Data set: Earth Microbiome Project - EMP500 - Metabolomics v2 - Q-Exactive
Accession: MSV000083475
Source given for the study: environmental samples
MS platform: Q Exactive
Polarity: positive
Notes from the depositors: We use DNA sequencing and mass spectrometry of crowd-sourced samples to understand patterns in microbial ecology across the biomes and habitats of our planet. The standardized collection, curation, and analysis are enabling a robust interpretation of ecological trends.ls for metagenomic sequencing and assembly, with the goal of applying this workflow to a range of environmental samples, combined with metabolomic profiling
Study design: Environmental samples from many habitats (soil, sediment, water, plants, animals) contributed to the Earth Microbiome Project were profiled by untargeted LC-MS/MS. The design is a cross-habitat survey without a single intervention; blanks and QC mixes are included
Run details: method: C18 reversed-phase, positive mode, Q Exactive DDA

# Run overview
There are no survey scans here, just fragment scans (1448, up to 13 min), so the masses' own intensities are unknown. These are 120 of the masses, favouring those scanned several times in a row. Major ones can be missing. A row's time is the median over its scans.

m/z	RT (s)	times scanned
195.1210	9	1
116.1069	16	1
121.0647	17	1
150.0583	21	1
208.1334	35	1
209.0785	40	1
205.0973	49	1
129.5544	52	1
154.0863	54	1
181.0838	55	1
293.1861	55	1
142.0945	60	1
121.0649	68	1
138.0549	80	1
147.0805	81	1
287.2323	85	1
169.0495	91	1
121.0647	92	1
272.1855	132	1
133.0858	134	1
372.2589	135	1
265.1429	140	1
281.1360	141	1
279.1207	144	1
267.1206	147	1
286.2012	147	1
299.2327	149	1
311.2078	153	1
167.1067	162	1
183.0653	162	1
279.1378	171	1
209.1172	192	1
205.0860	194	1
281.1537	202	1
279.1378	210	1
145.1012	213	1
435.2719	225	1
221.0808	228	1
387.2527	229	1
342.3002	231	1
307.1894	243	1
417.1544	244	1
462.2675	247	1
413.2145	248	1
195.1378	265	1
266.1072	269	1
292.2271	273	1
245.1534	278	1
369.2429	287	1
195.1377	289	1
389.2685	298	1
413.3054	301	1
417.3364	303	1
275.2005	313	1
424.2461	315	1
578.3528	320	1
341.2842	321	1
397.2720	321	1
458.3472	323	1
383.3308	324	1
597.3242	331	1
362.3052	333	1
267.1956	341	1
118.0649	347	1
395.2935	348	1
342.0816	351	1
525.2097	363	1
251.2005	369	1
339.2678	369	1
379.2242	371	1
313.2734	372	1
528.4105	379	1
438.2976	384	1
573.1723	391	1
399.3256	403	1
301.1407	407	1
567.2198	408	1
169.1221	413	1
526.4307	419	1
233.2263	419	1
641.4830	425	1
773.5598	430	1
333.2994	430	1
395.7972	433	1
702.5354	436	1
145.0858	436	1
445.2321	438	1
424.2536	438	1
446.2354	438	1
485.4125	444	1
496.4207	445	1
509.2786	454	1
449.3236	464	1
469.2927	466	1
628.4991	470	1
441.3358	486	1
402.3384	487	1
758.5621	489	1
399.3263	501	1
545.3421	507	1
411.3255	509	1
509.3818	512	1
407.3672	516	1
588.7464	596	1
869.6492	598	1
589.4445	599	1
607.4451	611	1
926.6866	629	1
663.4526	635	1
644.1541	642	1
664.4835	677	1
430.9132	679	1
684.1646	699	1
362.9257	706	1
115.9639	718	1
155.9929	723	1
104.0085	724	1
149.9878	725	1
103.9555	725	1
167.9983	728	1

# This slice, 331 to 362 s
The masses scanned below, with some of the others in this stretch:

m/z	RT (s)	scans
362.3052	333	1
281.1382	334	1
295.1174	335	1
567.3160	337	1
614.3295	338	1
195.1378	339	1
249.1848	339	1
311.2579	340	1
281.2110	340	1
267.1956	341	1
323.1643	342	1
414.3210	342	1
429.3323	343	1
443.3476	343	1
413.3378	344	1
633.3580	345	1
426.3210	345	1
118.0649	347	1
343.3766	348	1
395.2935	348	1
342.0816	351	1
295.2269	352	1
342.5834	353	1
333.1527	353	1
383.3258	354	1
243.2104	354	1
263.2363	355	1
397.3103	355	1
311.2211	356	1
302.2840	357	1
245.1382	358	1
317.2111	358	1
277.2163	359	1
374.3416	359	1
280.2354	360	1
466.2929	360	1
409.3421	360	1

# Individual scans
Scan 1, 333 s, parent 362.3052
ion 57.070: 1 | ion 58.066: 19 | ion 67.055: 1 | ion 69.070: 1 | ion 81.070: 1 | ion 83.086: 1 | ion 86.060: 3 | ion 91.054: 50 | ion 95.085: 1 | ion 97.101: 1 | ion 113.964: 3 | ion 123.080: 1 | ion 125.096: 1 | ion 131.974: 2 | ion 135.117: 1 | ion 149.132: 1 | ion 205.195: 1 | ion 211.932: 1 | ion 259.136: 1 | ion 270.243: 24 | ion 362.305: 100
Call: [M]+ of C23H40NO2; probably C[N+](C)(CCCCCCCCCCCCCC(=O)O)Cc1ccccc1 or a near isomer. Estimated probability 0.76. Likely class: Benzene and substituted derivatives.
Peak formulas, by exact mass: 58.066: C3H8N+ | 86.060: C4H8NO+ | 91.054: C7H7+ | 270.243: C16H32NO2+ | 362.305: C23H40NO2+ precursor

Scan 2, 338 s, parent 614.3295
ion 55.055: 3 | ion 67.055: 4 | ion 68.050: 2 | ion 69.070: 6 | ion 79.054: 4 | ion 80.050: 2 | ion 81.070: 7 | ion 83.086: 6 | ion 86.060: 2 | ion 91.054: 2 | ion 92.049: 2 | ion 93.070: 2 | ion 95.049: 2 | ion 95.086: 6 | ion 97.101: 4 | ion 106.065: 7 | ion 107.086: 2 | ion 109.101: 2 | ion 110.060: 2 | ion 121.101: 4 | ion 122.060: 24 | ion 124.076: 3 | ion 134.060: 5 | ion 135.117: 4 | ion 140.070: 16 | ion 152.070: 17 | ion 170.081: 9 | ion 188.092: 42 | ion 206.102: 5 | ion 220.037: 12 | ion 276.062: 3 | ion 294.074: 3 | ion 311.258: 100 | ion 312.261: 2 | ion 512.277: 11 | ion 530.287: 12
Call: Likely formula C27H52NO12P ([M+H]+, ion C27H53NO12P+). Estimated probability 0.93.
Peak formulas, by exact mass: 67.055: C5H7+ | 69.070: C5H9+ | 81.070: C6H9+ | 83.086: C6H11+ | 95.086: C7H11+ | 97.101: C7H13+ | 106.065: C7H8N+ | 122.060: C7H8NO+ | 134.060: C8H8NO+ | 140.070: C7H10NO2+ | 152.070: C8H10NO2+ | 170.081: C8H12NO3+ | 188.092: C8H14NO4+ | 206.102: C8H16NO5+ | 220.037: C7H11NO5P+ | 311.258: C19H35O3+ | 512.277: C26H43NO7P+ | 530.287: C26H45NO8P+
Possible structures for C27H52NO12P [M+H]+ (probability): CCCCCCC=CCCCCCCCC(=O)OCC(O)COP(=O)(O)OCCNCC1(O)OCC(O)C(O)C1O (in silico) (0.13) | CCCCCCC=CCCCCCCCC(=O)OC(CO)COP(=O)(O)OCCNCC1(O)OCC(O)C(O)C1O (in silico) (0.06) | something else (0.81)

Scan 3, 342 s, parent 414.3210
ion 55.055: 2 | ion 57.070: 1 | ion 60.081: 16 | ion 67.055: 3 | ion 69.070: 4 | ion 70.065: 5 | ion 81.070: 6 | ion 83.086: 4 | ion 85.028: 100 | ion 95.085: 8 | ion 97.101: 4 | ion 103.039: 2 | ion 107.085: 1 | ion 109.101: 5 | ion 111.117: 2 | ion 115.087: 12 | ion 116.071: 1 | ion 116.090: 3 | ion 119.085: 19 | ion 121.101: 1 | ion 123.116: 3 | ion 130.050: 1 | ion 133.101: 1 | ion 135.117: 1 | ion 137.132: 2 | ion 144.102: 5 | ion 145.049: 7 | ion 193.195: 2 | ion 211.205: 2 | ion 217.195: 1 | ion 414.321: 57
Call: acylcarnitine; CAR 16:1;O; C23H43NO5; [M+H]+. Only the carbons, unsaturation and extra oxygens of the chain are known.
Peak formulas, by exact mass: 60.081: C3H10N+ | 69.070: C5H9+ | 70.065: C4H8N+ | 81.070: C6H9+ | 85.028: C4H5O2+ | 95.085: C7H11+ | 109.101: C8H13+ | 119.085: C9H11+ | 144.102: C7H14NO2+ | 145.049: C6H9O4+ | 414.321: C23H44NO5+ precursor

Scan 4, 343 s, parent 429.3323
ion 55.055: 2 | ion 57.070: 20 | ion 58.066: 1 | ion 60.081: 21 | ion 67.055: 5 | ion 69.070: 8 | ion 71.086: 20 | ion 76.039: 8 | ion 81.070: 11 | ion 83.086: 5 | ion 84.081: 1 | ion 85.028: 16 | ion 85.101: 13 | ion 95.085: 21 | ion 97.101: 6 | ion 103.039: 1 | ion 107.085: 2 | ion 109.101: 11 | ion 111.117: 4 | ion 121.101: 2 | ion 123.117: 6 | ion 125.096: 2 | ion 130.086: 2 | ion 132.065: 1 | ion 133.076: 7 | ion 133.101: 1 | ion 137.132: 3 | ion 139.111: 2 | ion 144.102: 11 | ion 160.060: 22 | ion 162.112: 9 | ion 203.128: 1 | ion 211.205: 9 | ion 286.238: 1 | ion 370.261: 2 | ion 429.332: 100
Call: Likely formula C23H44N2O5 ([M+H]+, ion C23H45N2O5+). Estimated probability 0.91.
Peak formulas, by exact mass: 55.055: C4H7+ | 57.070: C4H9+ | 58.066: C3H8N+ | 60.081: C3H10N+ | 67.055: C5H7+ | 69.070: C5H9+ | 71.086: C5H11+ | 76.039: C2H6NO2+ | 81.070: C6H9+ | 83.086: C6H11+ | 84.081: C5H10N+ | 85.028: C4H5O2+ | 85.101: C6H13+ | 95.085: C7H11+ | 97.101: C7H13+ | 103.039: C4H7O3+ | 107.085: C8H11+ | 109.101: C8H13+ | 111.117: C8H15+ | 121.101: C9H13+ | 123.117: C9H15+ | 125.096: C8H13O+ | 130.086: C6H12NO2+ | 132.065: C5H10NO3+ | 133.076: C8H9N2+ | 133.101: C10H13+ | 137.132: C10H17+ | 139.111: C9H15O+ | 144.102: C7H14NO2+ | 160.060: C6H10NO4+ | 162.112: C7H16NO3+ | 203.128: C10H19O4+ | 211.205: C14H27O+ | 286.238: C16H32NO3+ | 429.332: C23H45N2O5+ precursor
Possible structures for C23H44N2O5 [M+H]+ (probability): CCCCCCCCCCCCCC(=O)NCC(=O)OC(CC(=O)[O-])C[N+](C)(C)C (in silico) (0.22) | something else (0.78)

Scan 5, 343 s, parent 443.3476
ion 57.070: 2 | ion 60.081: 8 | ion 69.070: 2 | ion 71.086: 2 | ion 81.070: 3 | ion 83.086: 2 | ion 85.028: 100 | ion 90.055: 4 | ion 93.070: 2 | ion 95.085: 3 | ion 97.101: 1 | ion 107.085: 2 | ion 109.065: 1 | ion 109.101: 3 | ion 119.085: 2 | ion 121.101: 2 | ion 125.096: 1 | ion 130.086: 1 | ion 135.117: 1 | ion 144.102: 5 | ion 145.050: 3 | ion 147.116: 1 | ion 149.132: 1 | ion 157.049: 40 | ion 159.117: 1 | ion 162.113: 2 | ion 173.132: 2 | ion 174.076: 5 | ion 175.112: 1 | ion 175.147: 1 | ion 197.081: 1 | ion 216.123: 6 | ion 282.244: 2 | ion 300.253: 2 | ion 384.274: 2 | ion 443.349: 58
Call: Likely formula C24H46N2O5 ([M+H]+, ion C24H47N2O5+). Estimated probability 0.91.
Peak formulas, by exact mass: 60.081: C3H10N+ | 85.028: C4H5O2+ | 144.102: C7H14NO2+ | 157.049: C7H9O4+ | 174.076: C7H12NO4+ | 216.123: C10H18NO4+ | 443.349: C24H47N2O5+ precursor
Possible structures for C24H46N2O5 [M+H]+ (probability): CCCCCCCCCCCCCC(=O)NCCC(=O)OC(CC(=O)[O-])C[N+](C)(C)C (in silico) (0.25) | something else (0.75)

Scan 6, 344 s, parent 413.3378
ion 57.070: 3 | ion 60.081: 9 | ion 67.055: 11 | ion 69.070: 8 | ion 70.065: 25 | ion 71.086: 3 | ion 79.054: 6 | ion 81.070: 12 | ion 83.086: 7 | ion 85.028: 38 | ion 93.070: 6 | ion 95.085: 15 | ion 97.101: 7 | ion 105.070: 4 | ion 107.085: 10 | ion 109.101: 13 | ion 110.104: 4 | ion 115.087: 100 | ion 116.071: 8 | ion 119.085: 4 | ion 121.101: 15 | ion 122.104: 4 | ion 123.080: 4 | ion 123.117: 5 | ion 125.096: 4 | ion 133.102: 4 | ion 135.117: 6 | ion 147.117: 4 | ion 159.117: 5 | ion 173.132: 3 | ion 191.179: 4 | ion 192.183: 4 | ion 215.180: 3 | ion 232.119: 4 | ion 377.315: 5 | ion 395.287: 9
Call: Likely formula C23H44N2O4 ([M+H]+, ion C23H45N2O4+). Estimated probability 0.92.
Peak formulas, by exact mass: 60.081: C3H10N+ | 67.055: C5H7+ | 69.070: C5H9+ | 70.065: C4H8N+ | 79.054: C6H7+ | 81.070: C6H9+ | 83.086: C6H11+ | 85.028: C4H5O2+ | 93.070: C7H9+ | 95.085: C7H11+ | 97.101: C7H13+ | 105.070: C8H9+ | 107.085: C8H11+ | 109.101: C8H13+ | 115.087: C5H11N2O+ | 116.071: C5H10NO2+ | 119.085: C9H11+ | 121.101: C9H13+ | 123.117: C9H15+ | 125.096: C8H13O+ | 135.117: C10H15+ | 147.117: C11H15+ | 159.117: C12H15+ | 377.315: C23H41N2O2+

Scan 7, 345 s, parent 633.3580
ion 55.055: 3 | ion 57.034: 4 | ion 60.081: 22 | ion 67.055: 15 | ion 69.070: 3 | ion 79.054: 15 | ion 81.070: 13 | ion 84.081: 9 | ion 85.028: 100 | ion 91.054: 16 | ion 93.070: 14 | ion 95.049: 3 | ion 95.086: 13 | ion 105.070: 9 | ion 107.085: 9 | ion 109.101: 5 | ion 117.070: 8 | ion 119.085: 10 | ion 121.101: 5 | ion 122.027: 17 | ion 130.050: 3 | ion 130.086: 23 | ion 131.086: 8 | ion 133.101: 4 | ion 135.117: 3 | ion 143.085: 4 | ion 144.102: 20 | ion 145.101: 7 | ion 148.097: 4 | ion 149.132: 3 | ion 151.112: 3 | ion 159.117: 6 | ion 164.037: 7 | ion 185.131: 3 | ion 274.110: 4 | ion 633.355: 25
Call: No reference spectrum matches. No formula scored well. Low-mass fragments fit 159.117 C12H15+, 145.101 C11H13+, 144.102 C7H14NO2+, 131.086 C10H11+, 130.086 C6H12NO2+, 121.101 C9H13+, 119.085 C9H11+, 117.070 C9H9+, 107.085 C8H11+, 105.070 C8H9+, 95.086 C7H11+, 93.070 C7H9+, 91.054 C7H7+, 85.028 C4H5O2+, 84.081 C5H10N+, 81.070 C6H9+, 79.054 C6H7+, 67.055 C5H7+, 60.081 C3H10N+.

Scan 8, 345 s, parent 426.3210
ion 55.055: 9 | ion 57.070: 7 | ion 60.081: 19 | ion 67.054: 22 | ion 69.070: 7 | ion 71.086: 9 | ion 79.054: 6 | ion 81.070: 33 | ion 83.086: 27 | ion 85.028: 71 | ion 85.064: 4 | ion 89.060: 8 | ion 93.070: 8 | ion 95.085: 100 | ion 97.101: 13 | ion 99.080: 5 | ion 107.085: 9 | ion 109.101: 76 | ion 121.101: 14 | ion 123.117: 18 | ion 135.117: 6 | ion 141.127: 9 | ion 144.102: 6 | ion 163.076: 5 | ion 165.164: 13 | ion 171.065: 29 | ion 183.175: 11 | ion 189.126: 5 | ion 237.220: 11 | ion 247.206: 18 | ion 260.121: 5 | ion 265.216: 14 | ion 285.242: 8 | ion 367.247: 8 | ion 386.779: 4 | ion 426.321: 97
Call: Level 3: CAR 17:2;O | C24H43NO5 | [M+H]+. The places of the oxygens and of any double bond are not determined.
Peak formulas, by exact mass: 55.055: C4H7+ | 57.070: C4H9+ | 60.081: C3H10N+ | 67.054: C5H7+ | 69.070: C5H9+ | 71.086: C5H11+ | 79.054: C6H7+ | 81.070: C6H9+ | 83.086: C6H11+ | 85.028: C4H5O2+ | 85.064: C5H9O+ | 93.070: C7H9+ | 95.085: C7H11+ | 97.101: C7H13+ | 99.080: C6H11O+ | 107.085: C8H11+ | 109.101: C8H13+ | 121.101: C9H13+ | 123.117: C9H15+ | 135.117: C10H15+ | 141.127: C9H17O+ | 144.102: C7H14NO2+ | 163.076: C10H11O2+ | 165.164: C12H21+ | 171.065: C8H11O4+ | 183.175: C12H23O+ | 237.220: C16H29O+ | 247.206: C17H27O+ | 265.216: C17H29O2+ | 285.242: C17H33O3+ | 367.247: C21H35O5+ | 426.321: C24H44NO5+ precursor

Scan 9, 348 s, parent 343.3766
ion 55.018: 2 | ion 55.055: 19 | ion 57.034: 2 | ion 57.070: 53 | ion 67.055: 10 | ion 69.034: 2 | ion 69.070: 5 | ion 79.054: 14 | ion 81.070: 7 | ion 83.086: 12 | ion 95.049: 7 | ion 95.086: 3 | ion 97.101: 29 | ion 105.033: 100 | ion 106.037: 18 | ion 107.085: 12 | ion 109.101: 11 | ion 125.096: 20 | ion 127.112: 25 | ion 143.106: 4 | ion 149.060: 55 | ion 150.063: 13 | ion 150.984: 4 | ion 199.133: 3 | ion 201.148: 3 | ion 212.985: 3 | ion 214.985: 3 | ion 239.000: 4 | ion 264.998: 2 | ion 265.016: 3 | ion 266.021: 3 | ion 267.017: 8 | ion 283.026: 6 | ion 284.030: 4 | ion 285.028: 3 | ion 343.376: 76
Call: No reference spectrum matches. No formula scored well. Low-mass fragments fit 127.112 C8H15O+, 125.096 C8H13O+, 109.101 C8H13+, 107.085 C8H11+, 97.101 C7H13+, 95.049 C6H7O+, 83.086 C6H11+, 81.070 C6H9+, 79.054 C6H7+, 69.070 C5H9+, 67.055 C5H7+, 57.070 C4H9+, 55.055 C4H7+.

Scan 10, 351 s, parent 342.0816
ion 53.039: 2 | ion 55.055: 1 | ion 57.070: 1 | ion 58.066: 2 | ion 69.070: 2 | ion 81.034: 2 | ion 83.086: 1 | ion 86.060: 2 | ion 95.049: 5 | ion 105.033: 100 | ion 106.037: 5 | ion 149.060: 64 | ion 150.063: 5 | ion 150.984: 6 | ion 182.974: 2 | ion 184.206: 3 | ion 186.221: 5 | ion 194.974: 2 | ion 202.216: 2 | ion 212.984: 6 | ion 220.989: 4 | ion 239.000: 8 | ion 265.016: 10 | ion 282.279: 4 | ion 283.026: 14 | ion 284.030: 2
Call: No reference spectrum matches. Formula candidates: C14H16NO9+, score 0.65. Assuming C14H16NO9+: fragment formulas: 149.060 C9H9O2+, 105.033 C7H5O+, 95.049 C6H7O+.

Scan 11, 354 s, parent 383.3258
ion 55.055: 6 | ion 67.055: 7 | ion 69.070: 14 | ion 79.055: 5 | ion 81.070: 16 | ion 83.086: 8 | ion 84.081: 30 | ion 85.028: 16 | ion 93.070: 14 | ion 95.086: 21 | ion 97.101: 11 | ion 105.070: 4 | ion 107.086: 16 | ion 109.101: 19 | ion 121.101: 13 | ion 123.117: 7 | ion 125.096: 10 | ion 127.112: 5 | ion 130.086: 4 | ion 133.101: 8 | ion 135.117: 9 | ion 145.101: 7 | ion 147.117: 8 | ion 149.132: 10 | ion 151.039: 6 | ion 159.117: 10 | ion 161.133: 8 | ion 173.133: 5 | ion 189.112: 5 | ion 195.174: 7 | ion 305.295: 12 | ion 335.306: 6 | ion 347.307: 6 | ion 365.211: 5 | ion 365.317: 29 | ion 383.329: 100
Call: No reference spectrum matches. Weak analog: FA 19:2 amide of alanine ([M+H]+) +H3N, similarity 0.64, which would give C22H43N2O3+. Formula candidates: C22H43N2O3+, score 0.88. The first would be C22H42N2O3 as [M+H]+. Assuming C22H43N2O3+: assigned product ions: 365.317 C22H41N2O2+, 335.306 C21H39N2O+, 305.295 C20H37N2+, 195.174 C13H23O+, 173.133 C13H17+, 161.133 C12H17+, 159.117 C12H15+, 151.039 C8H7O3+, 149.132 C11H17+, 147.117 C11H15+, 145.101 C11H13+, 135.117 C10H15+, 133.101 C10H13+, 130.086 C6H12NO2+, 127.112 C8H15O+, 125.096 C8H13O+, 123.117 C9H15+, 121.101 C9H13+, 109.101 C8H13+, 107.086 C8H11+, 105.070 C8H9+, 97.101 C7H13+, 95.086 C7H11+, 93.070 C7H9+, 85.028 C4H5O2+, 84.081 C5H10N+, 83.086 C6H11+, 81.070 C6H9+, 79.055 C6H7+, 69.070 C5H9+, 67.055 C5H7+, 55.055 C4H7+.

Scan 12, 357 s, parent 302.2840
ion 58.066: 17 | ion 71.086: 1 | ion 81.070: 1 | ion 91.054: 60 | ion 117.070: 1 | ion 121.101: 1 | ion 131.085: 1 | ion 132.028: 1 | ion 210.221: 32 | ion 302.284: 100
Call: Ion formula C21H36N+; adduct and structure open. Estimated probability 1.00.
Peak formulas, by exact mass: 58.066: C3H8N+ | 91.054: C7H7+ | 210.221: C14H28N+ | 302.284: C21H36N+ precursor

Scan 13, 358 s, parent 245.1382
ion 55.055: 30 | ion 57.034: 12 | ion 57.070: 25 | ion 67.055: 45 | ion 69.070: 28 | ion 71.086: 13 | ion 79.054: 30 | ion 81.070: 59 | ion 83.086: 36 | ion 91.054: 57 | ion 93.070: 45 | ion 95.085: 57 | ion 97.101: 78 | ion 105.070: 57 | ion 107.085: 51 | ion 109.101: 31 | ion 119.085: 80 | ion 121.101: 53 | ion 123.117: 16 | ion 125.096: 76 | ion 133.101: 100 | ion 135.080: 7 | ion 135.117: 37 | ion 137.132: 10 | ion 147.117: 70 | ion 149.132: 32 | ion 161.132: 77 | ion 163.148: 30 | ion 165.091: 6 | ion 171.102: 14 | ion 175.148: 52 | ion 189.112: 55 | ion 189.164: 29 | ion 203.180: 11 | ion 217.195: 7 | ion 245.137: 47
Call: Ion formula C12H21O5+; adduct and structure open. This scan alone may not settle the call. Estimated probability 0.95.
Peak formulas, by exact mass: 55.055: C4H7+ | 57.034: C3H5O+ | 57.070: C4H9+ | 67.055: C5H7+ | 69.070: C5H9+ | 71.086: C5H11+ | 79.054: C6H7+ | 81.070: C6H9+ | 83.086: C6H11+ | 91.054: C7H7+ | 93.070: C7H9+ | 95.085: C7H11+ | 97.101: C7H13+ | 105.070: C8H9+ | 107.085: C8H11+ | 109.101: C8H13+ | 119.085: C9H11+ | 121.101: C9H13+ | 123.117: C9H15+ | 125.096: C8H13O+ | 133.101: C10H13+ | 135.080: C9H11O+ | 135.117: C10H15+ | 137.132: C10H17+ | 147.117: C11H15+ | 149.132: C11H17+ | 165.091: C10H13O2+ | 171.102: C9H15O3+ | 189.112: C9H17O4+ | 245.137: C12H21O5+ precursor

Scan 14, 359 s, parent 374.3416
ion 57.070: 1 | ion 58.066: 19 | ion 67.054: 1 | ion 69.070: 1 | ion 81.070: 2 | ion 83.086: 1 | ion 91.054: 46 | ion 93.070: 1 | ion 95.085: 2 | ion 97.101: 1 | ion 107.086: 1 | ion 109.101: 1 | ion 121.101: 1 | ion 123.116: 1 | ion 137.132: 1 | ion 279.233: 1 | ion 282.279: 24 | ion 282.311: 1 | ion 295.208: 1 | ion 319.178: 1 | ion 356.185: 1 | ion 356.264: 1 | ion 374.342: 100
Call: Likely formula C25H44NO ([M]+, ion C25H44NO+). Estimated probability 0.87.
Peak formulas, by exact mass: 58.066: C3H8N+ | 81.070: C6H9+ | 91.054: C7H7+ | 95.085: C7H11+ | 282.279: C18H36NO+ | 374.342: C25H44NO+ precursor
Possible structures for C25H44NO [M]+ (probability): CC(=O)CCCCCCCCCCCCCC[N+](C)(C)Cc1ccccc1 (in silico) (0.13) | something else (0.87)

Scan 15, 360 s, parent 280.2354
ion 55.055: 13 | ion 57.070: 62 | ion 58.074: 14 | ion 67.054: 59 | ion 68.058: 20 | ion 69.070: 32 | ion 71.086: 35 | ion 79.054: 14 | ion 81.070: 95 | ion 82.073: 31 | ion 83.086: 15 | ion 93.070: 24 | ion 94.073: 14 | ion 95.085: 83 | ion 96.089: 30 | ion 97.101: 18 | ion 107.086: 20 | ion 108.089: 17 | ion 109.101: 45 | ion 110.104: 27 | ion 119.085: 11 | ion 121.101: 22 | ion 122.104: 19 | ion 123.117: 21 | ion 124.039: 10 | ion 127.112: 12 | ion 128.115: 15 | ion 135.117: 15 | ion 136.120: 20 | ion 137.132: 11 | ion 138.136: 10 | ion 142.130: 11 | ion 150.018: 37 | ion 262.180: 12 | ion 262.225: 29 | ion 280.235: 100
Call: Ion formula C18H31O2+; adduct and structure open. What was isolated is the M+1 isotope of that ion. Estimated probability 0.98.

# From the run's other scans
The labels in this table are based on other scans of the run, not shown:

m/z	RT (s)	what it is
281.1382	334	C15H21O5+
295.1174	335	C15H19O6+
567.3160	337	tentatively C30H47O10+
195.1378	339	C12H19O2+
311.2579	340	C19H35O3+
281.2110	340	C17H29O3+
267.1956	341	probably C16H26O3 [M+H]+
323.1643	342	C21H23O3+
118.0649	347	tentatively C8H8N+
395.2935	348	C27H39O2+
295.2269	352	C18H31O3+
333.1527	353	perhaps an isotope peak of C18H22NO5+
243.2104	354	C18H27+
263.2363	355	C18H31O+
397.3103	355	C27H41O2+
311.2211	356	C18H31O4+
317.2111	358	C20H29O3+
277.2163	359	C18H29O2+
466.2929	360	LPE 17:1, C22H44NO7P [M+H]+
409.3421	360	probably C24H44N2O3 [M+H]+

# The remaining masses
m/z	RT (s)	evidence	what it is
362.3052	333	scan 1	likely C[N+](C)(CCCCCCCCCCCCCC(=O)O)Cc1ccccc1 or an isomer, C23H40NO2 [M]+
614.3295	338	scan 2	probably C27H52NO12P [M+H]+
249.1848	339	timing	probably [M+H-H2O]+ of the molecule that gives 267.1956 (C16H26O3)
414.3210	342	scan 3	CAR 16:1;O, C23H43NO5 [M+H]+
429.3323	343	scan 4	probably C23H44N2O5 [M+H]+
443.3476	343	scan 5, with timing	probably [M+NH4]+ of the molecule that gives 426.3210 (CAR 17:2;O)
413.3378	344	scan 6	probably C23H44N2O4 [M+H]+
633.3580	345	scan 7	unknown
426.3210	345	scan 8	CAR 17:2;O, C24H43NO5 [M+H]+
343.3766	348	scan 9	unknown
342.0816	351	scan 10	unknown
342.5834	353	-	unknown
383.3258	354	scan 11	unknown
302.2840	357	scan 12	C21H36N+
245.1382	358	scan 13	probably C12H21O5+
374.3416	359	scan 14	probably C25H44NO [M]+
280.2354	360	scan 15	perhaps an isotope peak of C18H31O2+

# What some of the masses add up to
- At 341 s, 2 masses probably come from one molecule, C16H26O3: 267.1956 [M+H]+ and 249.1848 [M+H-H2O]+.
- At 345 s, 2 masses probably come from one molecule, CAR 17:2;O (C24H43NO5): 426.3210 [M+H]+ and 443.3476 [M+NH4]+.